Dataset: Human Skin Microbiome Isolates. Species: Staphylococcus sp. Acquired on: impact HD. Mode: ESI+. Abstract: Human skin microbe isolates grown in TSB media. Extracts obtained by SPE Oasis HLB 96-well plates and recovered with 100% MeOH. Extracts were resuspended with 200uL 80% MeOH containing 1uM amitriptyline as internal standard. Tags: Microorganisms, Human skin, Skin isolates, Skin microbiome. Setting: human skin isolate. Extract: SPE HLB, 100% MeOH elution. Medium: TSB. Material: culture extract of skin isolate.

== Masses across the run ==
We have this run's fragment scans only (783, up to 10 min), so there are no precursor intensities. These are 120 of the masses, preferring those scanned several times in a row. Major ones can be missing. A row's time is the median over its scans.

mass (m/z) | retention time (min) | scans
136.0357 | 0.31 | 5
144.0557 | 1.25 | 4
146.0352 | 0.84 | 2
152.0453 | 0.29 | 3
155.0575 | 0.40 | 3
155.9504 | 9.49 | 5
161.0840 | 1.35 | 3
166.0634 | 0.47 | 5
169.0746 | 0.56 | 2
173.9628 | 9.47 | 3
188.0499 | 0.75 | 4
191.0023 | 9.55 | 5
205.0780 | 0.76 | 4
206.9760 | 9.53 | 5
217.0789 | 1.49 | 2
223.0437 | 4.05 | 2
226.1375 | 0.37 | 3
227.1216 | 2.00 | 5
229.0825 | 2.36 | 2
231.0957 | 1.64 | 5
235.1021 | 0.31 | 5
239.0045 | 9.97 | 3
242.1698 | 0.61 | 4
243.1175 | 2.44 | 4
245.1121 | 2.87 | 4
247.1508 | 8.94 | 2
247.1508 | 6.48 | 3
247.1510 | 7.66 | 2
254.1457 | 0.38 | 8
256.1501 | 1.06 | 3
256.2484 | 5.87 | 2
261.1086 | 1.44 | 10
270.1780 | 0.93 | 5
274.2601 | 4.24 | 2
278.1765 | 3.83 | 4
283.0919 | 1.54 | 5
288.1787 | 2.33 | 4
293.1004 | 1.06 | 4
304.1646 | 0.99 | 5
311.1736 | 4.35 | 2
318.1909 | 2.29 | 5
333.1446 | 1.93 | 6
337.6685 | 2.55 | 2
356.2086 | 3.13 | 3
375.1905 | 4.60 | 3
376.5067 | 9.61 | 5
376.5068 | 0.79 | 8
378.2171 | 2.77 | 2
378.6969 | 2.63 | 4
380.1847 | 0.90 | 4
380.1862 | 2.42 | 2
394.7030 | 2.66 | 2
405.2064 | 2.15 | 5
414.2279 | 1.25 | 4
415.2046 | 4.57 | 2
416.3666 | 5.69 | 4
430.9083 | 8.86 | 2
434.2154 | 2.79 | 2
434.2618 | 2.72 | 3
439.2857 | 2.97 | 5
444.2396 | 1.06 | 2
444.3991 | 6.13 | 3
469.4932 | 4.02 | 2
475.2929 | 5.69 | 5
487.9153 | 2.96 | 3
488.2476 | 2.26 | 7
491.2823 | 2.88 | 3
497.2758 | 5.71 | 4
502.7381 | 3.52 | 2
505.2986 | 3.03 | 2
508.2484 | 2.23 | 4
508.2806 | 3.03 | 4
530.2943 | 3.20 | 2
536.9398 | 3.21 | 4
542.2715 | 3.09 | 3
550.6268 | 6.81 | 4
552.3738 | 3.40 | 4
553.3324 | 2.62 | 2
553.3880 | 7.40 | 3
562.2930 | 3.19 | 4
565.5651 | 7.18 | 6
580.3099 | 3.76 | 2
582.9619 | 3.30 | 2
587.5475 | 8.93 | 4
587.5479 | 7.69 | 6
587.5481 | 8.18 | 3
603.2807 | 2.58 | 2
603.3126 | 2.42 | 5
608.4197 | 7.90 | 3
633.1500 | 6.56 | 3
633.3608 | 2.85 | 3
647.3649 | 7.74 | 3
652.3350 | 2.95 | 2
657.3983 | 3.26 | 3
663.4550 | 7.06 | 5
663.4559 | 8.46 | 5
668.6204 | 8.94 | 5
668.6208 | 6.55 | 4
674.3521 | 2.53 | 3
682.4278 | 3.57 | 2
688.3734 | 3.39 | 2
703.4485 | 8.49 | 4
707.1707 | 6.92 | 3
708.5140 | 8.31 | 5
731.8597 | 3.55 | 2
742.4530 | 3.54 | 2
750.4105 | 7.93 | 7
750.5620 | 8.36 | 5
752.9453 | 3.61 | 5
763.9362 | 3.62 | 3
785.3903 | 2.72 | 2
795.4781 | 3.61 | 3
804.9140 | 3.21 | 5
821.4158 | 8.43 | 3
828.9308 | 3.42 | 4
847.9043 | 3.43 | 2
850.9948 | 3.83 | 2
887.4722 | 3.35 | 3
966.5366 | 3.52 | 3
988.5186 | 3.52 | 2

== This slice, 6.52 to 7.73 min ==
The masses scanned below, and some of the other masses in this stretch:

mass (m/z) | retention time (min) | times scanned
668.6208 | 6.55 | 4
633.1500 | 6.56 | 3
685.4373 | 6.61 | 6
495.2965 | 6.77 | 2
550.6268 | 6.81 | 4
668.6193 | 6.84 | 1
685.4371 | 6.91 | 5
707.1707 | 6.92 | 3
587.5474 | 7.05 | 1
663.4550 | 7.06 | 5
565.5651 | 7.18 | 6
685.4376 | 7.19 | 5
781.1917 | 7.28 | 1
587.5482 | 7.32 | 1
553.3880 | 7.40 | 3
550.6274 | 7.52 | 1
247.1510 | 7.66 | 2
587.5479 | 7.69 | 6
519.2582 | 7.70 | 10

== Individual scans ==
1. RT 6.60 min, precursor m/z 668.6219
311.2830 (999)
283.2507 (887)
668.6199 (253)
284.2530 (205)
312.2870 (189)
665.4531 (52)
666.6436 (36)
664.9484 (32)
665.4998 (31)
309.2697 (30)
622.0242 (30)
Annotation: Best ion formula, uncertain: C41H82NO5+. A better scan would help confirm this.

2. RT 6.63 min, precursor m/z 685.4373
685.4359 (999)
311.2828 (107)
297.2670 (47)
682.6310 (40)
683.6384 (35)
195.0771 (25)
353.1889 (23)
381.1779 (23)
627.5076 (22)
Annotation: Best ion formula, uncertain: C42H63NaO4P+. A better scan would help confirm this.

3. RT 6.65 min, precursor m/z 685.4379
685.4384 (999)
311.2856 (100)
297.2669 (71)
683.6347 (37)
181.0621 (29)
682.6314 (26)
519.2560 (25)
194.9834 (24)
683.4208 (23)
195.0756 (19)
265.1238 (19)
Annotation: Best ion formula, uncertain: C42H63NaO4P+. A better scan would help confirm this.

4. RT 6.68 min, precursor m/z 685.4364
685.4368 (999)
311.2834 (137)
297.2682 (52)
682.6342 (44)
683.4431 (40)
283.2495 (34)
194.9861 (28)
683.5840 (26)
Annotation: Best ion formula, uncertain: C42H63NaO4P+. A better scan would help confirm this.

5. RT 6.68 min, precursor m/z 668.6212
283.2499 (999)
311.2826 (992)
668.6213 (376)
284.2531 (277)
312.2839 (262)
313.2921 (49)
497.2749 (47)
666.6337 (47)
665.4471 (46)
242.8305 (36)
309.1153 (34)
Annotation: Ranked ion formulas (unconfirmed): C41H82NO5+ 0.48.

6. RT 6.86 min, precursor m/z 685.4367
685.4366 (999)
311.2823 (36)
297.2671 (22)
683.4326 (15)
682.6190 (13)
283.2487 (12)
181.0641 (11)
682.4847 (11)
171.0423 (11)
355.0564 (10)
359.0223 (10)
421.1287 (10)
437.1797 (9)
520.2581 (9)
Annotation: Composition C42H63NaO4P+; not identified further. This ion alone may not settle the call.

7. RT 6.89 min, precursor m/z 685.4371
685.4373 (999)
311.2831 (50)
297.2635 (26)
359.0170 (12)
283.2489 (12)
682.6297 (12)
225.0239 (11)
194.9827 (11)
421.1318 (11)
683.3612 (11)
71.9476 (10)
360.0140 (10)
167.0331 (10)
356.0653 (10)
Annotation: Composition C42H63NaO4P+; not identified further. This ion alone may not settle the call.

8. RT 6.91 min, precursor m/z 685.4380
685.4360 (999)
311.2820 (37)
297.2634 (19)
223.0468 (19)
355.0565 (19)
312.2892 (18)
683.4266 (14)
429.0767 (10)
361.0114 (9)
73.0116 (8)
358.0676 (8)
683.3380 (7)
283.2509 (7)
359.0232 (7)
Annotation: Composition C42H63NaO4P+; not identified further. This ion alone may not settle the call.

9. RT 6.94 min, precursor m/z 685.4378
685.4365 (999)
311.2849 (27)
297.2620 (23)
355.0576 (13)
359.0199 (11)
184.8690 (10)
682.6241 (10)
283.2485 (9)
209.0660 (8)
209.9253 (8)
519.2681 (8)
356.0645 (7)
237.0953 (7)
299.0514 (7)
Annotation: Composition C42H63NaO4P+; not identified further. This ion alone may not settle the call.

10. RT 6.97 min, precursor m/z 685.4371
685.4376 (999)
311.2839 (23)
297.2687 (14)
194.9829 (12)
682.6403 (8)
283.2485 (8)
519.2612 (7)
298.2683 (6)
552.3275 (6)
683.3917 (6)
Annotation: Composition C42H63NaO4P+; not identified further. This ion alone may not settle the call.

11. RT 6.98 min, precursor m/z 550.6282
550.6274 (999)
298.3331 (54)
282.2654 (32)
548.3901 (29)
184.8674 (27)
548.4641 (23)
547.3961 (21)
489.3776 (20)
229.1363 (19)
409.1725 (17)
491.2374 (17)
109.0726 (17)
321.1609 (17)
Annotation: Likely inorganic or metal-containing ion. A better scan would help confirm this.

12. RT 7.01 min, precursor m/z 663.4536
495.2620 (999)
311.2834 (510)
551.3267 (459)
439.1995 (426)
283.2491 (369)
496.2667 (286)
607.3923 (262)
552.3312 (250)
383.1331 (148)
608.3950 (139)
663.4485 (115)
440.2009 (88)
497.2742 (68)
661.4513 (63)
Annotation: Composition C42H64O4P+; not identified further. A better scan would help confirm this.

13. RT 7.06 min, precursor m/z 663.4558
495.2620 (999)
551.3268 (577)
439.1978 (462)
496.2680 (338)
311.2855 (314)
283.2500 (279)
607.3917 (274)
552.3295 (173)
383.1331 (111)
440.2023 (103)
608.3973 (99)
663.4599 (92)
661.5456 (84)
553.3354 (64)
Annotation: Composition C42H64O4P+; not identified further. A better scan would help confirm this.

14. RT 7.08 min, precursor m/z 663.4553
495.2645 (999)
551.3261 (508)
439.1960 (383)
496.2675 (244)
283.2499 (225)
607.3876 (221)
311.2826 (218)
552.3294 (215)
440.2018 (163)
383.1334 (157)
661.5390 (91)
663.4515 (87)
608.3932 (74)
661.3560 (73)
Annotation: Composition C42H64O4P+; not identified further. A better scan would help confirm this.

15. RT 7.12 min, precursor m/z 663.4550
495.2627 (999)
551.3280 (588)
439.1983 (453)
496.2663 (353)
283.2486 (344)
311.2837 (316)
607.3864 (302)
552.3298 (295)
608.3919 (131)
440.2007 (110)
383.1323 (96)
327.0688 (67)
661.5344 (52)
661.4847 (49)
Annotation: Composition C42H64O4P+; not identified further. A better scan would help confirm this.

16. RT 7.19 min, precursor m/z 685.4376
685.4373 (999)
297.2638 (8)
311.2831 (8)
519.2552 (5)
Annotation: Best ion formula, uncertain: C37H67O7P2+. A better scan would help confirm this.

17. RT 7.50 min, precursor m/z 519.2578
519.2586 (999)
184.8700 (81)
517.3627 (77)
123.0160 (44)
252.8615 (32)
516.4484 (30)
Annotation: Best ion formula, uncertain: C27H34F3N4O3+. A better scan would help confirm this.

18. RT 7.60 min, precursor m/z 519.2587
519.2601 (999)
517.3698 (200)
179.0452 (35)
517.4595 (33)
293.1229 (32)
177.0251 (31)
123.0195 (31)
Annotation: Best ion formula, uncertain: C27H34F3N4O3+. A better scan would help confirm this.

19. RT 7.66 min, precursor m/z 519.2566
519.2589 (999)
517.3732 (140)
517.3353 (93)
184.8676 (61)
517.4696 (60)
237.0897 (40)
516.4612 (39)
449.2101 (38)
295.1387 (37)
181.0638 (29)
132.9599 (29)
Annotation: Best ion formula, uncertain: C27H34F3N4O3+. A better scan would help confirm this.

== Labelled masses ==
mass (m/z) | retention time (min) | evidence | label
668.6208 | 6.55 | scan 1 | tentatively C41H82NO5+
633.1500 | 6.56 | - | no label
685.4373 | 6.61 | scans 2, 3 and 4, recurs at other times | tentatively C42H63NaO4P+ (perhaps background, or a peak's tail)
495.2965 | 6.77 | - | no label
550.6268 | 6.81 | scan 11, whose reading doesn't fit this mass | no label
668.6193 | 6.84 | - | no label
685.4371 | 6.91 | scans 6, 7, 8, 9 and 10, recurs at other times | probably C42H63NaO4P+ (perhaps background, or a peak's tail)
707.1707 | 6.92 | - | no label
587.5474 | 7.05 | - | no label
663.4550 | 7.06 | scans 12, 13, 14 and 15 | probably C42H64O4P+
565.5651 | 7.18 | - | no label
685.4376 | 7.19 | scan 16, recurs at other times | tentatively C37H67O7P2+ (perhaps background, or a peak's tail)
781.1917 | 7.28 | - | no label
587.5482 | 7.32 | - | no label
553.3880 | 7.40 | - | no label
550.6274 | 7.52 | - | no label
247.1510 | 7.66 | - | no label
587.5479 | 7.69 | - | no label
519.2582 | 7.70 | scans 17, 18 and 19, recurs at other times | tentatively C27H34F3N4O3+ (perhaps background, or a peak's tail)